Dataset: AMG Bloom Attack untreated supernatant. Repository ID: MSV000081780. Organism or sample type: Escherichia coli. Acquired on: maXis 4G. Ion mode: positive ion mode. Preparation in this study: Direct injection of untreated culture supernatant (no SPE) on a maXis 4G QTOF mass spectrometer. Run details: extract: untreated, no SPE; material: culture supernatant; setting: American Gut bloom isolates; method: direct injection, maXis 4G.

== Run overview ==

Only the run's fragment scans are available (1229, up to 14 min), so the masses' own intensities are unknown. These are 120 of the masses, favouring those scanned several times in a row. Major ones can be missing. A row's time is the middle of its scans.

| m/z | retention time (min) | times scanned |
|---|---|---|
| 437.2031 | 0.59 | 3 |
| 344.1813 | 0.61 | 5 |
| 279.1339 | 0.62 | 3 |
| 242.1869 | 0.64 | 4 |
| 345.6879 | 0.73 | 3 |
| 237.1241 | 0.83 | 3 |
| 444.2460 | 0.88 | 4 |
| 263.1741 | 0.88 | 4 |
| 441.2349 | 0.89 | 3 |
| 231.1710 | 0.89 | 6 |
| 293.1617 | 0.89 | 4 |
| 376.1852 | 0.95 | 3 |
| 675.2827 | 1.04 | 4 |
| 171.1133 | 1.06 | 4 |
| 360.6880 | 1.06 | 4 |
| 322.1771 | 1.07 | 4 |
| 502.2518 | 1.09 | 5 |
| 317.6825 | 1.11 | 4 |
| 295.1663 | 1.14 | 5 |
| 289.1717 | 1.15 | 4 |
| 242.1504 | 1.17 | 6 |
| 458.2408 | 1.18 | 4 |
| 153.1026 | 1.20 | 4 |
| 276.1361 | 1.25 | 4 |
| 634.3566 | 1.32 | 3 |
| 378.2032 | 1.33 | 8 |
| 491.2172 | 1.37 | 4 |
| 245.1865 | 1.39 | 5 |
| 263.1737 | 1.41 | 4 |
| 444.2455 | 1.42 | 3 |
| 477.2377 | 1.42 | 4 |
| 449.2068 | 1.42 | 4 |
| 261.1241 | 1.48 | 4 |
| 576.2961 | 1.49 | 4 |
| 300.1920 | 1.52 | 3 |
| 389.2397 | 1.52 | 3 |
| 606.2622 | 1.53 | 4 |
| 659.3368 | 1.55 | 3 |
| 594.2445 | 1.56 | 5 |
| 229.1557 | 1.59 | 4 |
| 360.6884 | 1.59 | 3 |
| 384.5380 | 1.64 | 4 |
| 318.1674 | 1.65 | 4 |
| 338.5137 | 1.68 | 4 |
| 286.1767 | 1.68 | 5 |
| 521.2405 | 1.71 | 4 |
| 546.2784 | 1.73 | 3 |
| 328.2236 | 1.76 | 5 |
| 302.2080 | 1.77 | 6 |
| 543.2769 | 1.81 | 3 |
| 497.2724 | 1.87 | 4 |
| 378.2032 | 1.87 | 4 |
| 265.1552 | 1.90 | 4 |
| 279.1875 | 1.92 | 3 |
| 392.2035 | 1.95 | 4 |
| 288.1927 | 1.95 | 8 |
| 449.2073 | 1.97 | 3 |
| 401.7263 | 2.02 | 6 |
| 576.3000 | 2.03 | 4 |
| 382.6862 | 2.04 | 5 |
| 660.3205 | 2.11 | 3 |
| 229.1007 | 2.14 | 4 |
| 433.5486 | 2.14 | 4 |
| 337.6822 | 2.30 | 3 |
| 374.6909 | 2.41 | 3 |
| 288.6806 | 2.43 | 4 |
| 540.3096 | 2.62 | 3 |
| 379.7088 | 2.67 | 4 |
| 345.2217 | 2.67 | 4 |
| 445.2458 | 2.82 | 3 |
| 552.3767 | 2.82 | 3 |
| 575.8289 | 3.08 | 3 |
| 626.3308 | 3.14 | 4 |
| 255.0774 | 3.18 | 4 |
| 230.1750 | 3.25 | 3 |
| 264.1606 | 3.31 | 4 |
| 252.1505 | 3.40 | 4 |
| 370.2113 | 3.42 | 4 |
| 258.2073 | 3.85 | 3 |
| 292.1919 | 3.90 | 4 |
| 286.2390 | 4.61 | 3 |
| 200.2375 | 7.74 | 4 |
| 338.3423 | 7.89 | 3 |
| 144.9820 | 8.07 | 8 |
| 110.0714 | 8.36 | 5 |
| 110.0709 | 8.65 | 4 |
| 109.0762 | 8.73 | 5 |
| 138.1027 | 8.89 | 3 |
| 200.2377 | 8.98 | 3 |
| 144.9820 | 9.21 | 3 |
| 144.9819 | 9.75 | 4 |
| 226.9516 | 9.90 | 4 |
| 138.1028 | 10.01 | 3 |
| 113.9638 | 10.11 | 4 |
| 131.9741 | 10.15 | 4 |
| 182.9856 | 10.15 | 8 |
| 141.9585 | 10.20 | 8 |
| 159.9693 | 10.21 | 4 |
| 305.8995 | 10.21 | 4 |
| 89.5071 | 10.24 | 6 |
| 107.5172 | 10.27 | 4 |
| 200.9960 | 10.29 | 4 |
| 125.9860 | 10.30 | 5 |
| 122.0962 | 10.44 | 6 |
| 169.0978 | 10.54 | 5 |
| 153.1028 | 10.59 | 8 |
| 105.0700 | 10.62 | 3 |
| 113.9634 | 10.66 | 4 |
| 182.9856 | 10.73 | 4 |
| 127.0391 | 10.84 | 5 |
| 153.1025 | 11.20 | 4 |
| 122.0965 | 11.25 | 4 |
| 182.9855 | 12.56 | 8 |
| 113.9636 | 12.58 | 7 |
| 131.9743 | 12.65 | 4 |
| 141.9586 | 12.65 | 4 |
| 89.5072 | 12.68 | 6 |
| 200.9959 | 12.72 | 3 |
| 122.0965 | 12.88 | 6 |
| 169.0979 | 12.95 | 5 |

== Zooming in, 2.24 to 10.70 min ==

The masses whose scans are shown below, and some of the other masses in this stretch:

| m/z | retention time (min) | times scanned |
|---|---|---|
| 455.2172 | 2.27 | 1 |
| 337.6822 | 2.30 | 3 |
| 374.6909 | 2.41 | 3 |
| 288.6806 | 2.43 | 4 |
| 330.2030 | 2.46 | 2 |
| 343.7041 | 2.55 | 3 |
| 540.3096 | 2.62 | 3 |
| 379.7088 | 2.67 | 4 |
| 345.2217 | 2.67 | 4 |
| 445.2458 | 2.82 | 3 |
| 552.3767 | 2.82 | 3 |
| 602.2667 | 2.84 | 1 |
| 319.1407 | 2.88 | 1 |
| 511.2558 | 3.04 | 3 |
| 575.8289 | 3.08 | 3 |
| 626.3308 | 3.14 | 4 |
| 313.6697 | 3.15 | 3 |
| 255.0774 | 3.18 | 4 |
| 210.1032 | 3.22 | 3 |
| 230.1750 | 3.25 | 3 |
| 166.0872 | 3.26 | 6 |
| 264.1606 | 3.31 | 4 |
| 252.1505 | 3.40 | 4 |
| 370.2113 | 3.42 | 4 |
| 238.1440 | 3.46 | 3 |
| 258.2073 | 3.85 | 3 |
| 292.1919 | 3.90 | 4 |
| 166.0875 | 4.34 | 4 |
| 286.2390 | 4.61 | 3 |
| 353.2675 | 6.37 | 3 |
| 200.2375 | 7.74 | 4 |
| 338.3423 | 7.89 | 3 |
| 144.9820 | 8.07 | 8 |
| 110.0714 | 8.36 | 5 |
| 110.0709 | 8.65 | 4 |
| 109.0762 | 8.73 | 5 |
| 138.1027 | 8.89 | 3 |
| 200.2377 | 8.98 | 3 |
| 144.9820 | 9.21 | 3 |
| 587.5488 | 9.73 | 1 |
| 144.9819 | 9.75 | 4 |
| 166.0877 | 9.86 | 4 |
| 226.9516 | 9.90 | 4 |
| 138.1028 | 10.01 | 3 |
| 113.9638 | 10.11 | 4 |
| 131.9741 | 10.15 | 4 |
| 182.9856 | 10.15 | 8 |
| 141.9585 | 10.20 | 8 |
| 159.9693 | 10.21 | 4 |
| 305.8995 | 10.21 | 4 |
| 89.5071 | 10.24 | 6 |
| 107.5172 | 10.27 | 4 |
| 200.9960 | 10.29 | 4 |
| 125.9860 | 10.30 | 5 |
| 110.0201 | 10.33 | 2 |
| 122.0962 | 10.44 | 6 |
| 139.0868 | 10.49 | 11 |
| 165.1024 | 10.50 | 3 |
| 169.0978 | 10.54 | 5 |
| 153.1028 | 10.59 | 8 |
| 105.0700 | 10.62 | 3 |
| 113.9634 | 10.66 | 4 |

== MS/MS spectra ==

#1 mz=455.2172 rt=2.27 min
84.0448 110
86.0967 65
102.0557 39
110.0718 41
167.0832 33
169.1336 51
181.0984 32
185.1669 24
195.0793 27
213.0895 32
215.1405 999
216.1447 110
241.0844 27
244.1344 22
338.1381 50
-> Ion C20H31N4O8+, likely [M+H]+ of C20H30N4O8; structure open.
Peak formulas, by exact mass:
- m/z 215.1405 C10H19N2O3+
- m/z 169.1336 C9H17N2O+
- m/z 110.0718 C5H8N3+
- m/z 86.0967 C5H12N+
- m/z 84.0448 C4H6NO+
Ranked candidates for C20H30N4O8 [M+H]+:
- CC(C)C(NC(=O)C1CCCN1C(=O)C(CCC(=O)O)NC(=O)C1CCC(=O)N1)C(=O)O (in silico): 16%
- other: 84%

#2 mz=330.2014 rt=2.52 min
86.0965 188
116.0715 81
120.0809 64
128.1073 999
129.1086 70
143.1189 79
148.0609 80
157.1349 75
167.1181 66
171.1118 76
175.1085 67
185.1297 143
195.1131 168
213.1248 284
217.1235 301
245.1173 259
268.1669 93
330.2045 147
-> Ion C15H28N3O5+, likely [M+H]+ of C15H27N3O5; structure open.
Peak formulas, by exact mass:
- m/z 330.2045 precursor
- m/z 268.1669 C13H22N3O3+
- m/z 217.1235 C14H17O2+
- m/z 213.1248 C10H17N2O3+
- m/z 195.1131 C10H15N2O2+
- m/z 185.1297 C9H17N2O2+
- m/z 175.1085 C7H15N2O3+
- m/z 167.1181 C9H15N2O+
- m/z 148.0609 C5H10NO4+
- m/z 143.1189 C7H15N2O+
- m/z 128.1073 C7H14NO+
- m/z 120.0809 C8H10N+
- m/z 116.0715 C5H10NO2+
- m/z 86.0965 C5H12N+

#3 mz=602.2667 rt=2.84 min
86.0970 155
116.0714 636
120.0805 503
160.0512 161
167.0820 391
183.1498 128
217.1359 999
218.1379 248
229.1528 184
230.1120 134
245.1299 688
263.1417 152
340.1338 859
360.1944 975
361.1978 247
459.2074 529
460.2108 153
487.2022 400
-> Ion C29H40N5O7S+, likely [M+H]+ of C29H39N5O7S; structure open. Class: Polypeptides.
Peak formulas, by exact mass:
- m/z 487.2022 C24H31N4O5S+
- m/z 340.1338 C15H22N3O4S+
- m/z 245.1299 C14H17N2O2+
- m/z 230.1120 C15H18S+•
- m/z 183.1498 C10H19N2O+
- m/z 167.0820 C8H11N2O2+
- m/z 160.0512 C8H6N3O+
- m/z 120.0805 C8H10N+
- m/z 116.0714 C5H10NO2+
- m/z 86.0970 C5H12N+
Ranked candidates for C29H39N5O7S [M+H]+:
- CSCCC(NC(=O)C1CCC(=O)N1)C(=O)N1CCCC1C(=O)NC(Cc1ccccc1)C(=O)N1CCCC1C(=O)O (in silico): 21%
- other: 79%

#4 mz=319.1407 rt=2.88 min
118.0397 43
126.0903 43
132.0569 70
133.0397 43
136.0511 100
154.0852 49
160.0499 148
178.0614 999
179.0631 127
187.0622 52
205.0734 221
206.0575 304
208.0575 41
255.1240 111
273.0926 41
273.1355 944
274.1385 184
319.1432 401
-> Ion C15H19N4O4+, likely [M+H]+ of C15H18N4O4; structure open. Class: Carboxylic acids and derivatives.
Peak formulas, by exact mass:
- m/z 319.1432 precursor
- m/z 273.1355 C14H17N4O2+
- m/z 255.1240 C14H15N4O+
- m/z 187.0622 C9H7N4O+
- m/z 178.0614 C8H8N3O2+
- m/z 160.0499 C8H6N3O+
- m/z 136.0511 C6H6N3O+
- m/z 133.0397 C7H5N2O+
- m/z 118.0397 C6H4N3+

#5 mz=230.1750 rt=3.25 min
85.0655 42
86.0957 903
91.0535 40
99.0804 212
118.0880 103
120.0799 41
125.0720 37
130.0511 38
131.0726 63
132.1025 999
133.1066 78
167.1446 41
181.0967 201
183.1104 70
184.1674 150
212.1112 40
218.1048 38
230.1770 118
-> Ion C12H24NO3+, likely [M+H]+ of C12H23NO3; structure open. Class: Carboxylic acids and derivatives.
Peak formulas, by exact mass:
- m/z 230.1770 precursor
- m/z 132.1025 C6H14NO2+
- m/z 120.0799 C8H10N+
- m/z 99.0804 C6H11O+
- m/z 86.0957 C5H12N+
- m/z 85.0655 C5H9O+

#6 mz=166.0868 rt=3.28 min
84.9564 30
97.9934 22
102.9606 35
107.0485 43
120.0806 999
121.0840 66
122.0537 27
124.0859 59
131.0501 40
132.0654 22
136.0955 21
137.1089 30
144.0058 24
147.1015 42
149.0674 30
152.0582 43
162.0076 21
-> Composition C9H12NO2+; not identified further.
Peak formulas, by exact mass:
- m/z 120.0806 C8H10N+
- m/z 107.0485 C7H7O+
Ranked candidates:
- Cinnamic acid, O=C(O)C=Cc1ccccc1 as [M+NH4]+: 22%
- Phenylalanine, NC(Cc1ccccc1)C(=O)O as [M+H]+: 3%
- other: 75%

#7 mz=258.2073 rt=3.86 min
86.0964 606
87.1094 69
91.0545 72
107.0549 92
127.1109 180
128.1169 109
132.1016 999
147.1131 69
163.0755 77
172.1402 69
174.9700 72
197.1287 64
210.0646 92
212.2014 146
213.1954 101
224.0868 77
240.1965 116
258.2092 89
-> Ion C14H28NO3+, likely [M+H]+ of C14H27NO3; structure open. Class: Carboxylic acids and derivatives.
Peak formulas, by exact mass:
- m/z 258.2092 precursor
- m/z 240.1965 C14H26NO2+
- m/z 212.2014 C13H26NO+
- m/z 132.1016 C6H14NO2+
- m/z 127.1109 C8H15O+
- m/z 91.0545 C7H7+
- m/z 86.0964 C5H12N+
Ranked candidates for C14H27NO3 [M+H]+:
- 3-methyl-2-(octanoylamino)pentanoic acid, CCCCCCCC(=O)NC(C(=O)O)C(C)CC (in silico): 8%
- Leu-C8:0, CCCCCCCC(=O)NC(CC(C)C)C(=O)O: 4%
- other: 88%

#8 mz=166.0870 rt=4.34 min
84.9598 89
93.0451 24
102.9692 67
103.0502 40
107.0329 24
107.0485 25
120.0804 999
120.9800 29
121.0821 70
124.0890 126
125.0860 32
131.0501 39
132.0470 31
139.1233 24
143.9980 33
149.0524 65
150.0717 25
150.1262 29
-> Composition C9H12NO2+; not identified further.
Peak formulas, by exact mass:
- m/z 120.0804 C8H10N+
Ranked candidates:
- Cinnamic acid, O=C(O)C=Cc1ccccc1 as [M+NH4]+: 25%
- Phenylalanine, NC(Cc1ccccc1)C(=O)O as [M+H]+: 16%
- other: 59%

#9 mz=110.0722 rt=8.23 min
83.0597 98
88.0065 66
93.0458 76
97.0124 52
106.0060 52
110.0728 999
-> Ion C5H8N3+, likely [M+H]+ of C5H7N3; structure open.
Peak formulas, by exact mass:
- m/z 93.0458 C5H5N2+
- m/z 83.0597 C4H7N2+
Ranked candidates for C5H7N3 [M+H]+:
- 3,4-diaminopyridine, N=c1cc[nH]cc1N: 24%
- pyridine-2,5-diamine, Nc1ccc(N)nc1: 7%
- other: 69%

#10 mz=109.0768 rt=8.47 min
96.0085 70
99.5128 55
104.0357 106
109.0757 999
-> Tentative composition C6H9N2+. A better scan would help confirm this.

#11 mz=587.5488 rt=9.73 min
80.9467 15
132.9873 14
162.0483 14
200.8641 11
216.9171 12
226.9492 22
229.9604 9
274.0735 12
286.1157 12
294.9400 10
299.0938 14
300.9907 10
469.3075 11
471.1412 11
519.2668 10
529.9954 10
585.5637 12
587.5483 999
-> Tentative composition C36H72N2NaO2+. Another ion of the same compound would help confirm this.

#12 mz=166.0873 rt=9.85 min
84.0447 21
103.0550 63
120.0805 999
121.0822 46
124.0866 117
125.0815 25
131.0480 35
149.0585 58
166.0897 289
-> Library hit: Phenylalanine; C9H11NO2; [M+H]+; OC(=O)C(N)Cc1ccccc1. Class: Organic acids and derivatives / Carboxylic acids and derivatives.
Peak formulas, by exact mass:
- m/z 120.0805 C8H10N+
- m/z 103.0550 C8H7+

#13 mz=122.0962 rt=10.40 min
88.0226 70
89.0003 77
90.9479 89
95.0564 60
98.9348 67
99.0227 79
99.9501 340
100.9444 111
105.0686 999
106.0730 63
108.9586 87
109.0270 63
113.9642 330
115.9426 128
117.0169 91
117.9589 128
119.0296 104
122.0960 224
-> Composition C8H12N+; not identified further. A better scan would help confirm this.

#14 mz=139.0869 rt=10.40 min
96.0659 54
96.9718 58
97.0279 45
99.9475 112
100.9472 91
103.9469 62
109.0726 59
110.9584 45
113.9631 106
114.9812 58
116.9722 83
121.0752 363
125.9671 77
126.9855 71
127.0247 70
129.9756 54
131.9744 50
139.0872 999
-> Ion C7H11N2O+, likely [M+H]+ of C7H10N2O; structure open.

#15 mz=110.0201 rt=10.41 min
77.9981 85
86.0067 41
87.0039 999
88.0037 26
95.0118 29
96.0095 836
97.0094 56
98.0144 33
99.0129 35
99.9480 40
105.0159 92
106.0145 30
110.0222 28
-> Likely inorganic or metal-containing ion. A better scan would help confirm this.

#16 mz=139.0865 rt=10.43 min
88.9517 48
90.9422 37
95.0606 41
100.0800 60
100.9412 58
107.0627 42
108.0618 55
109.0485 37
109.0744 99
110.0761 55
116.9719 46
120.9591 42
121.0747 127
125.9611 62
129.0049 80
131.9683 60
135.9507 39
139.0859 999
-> Tentative composition C7H11N2O+.

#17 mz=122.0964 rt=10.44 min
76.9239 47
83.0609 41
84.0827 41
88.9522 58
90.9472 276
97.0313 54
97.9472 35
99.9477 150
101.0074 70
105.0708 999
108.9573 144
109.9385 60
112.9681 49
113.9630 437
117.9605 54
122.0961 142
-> Composition C8H12N+; not identified further.

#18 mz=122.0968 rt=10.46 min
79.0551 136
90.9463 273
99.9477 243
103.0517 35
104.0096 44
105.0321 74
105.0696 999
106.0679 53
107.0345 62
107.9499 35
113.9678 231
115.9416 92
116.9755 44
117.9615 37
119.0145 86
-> Composition C8H12N+; not identified further. Class: Benzene and substituted derivatives. A better scan would help confirm this.
Peak formulas, by exact mass:
- m/z 105.0696 C8H9+
- m/z 79.0551 C6H7+

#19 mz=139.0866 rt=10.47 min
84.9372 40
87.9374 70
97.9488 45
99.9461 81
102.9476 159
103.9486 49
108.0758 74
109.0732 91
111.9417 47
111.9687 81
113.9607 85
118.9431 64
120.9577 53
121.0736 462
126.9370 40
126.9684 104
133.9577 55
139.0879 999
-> Composition C7H11N2O+; not identified further. A better scan would help confirm this.

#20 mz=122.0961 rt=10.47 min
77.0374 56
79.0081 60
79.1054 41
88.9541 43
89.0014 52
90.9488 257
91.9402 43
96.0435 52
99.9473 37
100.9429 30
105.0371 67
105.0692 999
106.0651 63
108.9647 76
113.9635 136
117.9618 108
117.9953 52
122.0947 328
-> Composition C8H12N+; not identified further. A better scan would help confirm this.
Peak formulas, by exact mass:
- m/z 106.0651 C7H8N+
- m/z 105.0692 C8H9+

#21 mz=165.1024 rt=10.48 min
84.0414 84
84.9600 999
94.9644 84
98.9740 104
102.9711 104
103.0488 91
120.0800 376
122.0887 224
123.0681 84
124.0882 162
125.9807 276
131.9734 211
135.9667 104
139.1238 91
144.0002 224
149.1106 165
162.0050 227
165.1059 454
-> Tentative composition C9H13N2O+. Much of the strong signal is not assigned to this ion.

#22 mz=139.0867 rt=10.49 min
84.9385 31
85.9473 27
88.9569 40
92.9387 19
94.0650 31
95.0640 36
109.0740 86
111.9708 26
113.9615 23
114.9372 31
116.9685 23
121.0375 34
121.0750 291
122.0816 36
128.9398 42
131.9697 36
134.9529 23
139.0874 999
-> Ion C7H11N2O+, likely [M+H]+ of C7H10N2O; structure open.

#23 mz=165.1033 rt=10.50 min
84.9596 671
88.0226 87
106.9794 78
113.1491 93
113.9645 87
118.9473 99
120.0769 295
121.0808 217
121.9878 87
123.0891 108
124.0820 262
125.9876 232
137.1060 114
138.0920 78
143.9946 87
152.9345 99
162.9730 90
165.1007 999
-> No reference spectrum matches. Formula: undetermined. Neutral losses: HCN to 138.0920. Low-mass fragments fit 138.0920 C8H12NO+.

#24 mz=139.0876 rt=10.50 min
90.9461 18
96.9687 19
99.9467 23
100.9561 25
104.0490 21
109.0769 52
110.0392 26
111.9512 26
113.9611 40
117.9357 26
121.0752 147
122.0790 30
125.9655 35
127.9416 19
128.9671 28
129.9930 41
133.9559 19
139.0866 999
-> Composition C7H11N2O+; not identified further. A better scan would help confirm this.

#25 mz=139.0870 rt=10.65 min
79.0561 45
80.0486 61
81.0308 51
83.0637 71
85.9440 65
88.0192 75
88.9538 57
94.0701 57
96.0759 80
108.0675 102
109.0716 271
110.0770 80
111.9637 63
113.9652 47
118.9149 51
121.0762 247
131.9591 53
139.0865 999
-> Ion C7H11N2O+, likely [M+H]+ of C7H10N2O; structure open.

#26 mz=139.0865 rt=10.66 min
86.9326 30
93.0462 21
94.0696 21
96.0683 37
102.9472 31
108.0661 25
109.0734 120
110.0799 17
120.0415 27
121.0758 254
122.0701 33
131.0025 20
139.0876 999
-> Ion C7H11N2O+, likely [M+H]+ of C7H10N2O; structure open. A better scan would help confirm this.
Peak formulas, by exact mass:
- m/z 139.0876 precursor
- m/z 121.0758 C7H9N2+
Ranked candidates for C7H10N2O [M+H]+:
- (2-prop-2-enyl-1H-imidazol-5-yl)methanol, C=CCc1ncc(CO)[nH]1: 14%
- (5-cyclopropyl-1H-imidazol-2-yl)methanol, OCc1ncc(C2CC2)[nH]1: 8%
- 3-(2-methyl-1H-imidazol-5-yl)prop-2-en-1-ol, Cc1ncc(C=CCO)[nH]1: 7%
- [2-(methylamino)-3-pyridinyl]methanol, CNc1ncccc1CO: 4%
- other: 67%

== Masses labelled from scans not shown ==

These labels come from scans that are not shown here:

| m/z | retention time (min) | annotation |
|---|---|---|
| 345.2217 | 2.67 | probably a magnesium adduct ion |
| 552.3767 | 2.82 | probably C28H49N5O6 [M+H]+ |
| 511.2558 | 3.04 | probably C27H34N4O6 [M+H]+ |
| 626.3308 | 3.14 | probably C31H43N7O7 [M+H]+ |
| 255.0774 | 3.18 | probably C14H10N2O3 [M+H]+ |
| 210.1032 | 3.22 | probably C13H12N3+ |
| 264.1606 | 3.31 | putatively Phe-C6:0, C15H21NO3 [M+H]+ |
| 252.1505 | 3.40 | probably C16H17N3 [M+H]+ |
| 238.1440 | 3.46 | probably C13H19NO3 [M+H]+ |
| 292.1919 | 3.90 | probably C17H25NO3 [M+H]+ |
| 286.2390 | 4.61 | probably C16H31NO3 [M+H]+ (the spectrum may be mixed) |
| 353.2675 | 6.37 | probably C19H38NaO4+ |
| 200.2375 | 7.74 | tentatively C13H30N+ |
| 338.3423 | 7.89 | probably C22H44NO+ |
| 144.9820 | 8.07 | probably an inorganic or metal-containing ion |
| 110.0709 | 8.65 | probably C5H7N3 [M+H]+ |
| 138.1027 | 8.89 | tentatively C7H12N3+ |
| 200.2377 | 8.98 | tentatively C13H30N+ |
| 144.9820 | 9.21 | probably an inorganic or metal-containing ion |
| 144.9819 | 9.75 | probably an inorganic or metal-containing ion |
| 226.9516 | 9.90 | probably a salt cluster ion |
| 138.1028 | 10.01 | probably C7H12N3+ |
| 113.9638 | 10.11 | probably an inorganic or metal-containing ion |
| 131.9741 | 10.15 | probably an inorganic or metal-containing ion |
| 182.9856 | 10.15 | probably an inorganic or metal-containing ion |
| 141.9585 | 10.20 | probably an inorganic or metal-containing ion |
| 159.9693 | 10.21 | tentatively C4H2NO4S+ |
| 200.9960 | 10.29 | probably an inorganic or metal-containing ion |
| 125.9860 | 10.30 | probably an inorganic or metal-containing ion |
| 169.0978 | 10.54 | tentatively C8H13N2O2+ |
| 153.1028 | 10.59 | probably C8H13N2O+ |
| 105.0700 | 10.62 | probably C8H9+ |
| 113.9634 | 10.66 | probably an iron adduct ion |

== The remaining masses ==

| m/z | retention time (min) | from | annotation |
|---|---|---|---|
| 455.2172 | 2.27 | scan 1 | probably C20H30N4O8 [M+H]+ |
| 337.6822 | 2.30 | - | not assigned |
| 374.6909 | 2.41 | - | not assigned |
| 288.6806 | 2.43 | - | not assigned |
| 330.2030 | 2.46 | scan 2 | probably C15H27N3O5 [M+H]+ |
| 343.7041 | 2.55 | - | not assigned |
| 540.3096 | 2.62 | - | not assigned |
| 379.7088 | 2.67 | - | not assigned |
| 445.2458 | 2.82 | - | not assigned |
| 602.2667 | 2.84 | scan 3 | probably C29H39N5O7S [M+H]+ |
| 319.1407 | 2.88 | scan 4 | probably C15H18N4O4 [M+H]+ |
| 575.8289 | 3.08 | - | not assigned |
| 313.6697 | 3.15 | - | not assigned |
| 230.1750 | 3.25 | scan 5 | probably C12H23NO3 [M+H]+ |
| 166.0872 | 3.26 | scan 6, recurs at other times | C9H12NO2+ (perhaps background, or a peak's tail) |
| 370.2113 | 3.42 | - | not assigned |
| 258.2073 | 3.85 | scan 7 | probably C14H27NO3 [M+H]+ |
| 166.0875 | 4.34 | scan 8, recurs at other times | C9H12NO2+ (perhaps background, or a peak's tail) |
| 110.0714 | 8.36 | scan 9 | probably C5H7N3 [M+H]+ |
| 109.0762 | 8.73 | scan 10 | tentatively C6H9N2+ |
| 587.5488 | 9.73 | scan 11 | tentatively C36H72N2NaO2+ |
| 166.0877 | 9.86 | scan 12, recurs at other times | putatively Phenylalanine, C9H11NO2 [M+H]+ (perhaps background, or a peak's tail) |
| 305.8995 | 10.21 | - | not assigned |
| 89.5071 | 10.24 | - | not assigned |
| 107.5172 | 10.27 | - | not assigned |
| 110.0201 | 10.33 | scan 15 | probably an inorganic or metal-containing ion |
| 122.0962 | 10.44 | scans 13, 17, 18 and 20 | probably C8H12N+ |
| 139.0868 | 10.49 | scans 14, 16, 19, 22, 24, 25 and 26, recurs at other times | probably C7H10N2O [M+H]+ (perhaps background, or a peak's tail) |
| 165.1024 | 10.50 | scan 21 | tentatively C9H13N2O+ (the spectrum may be mixed) |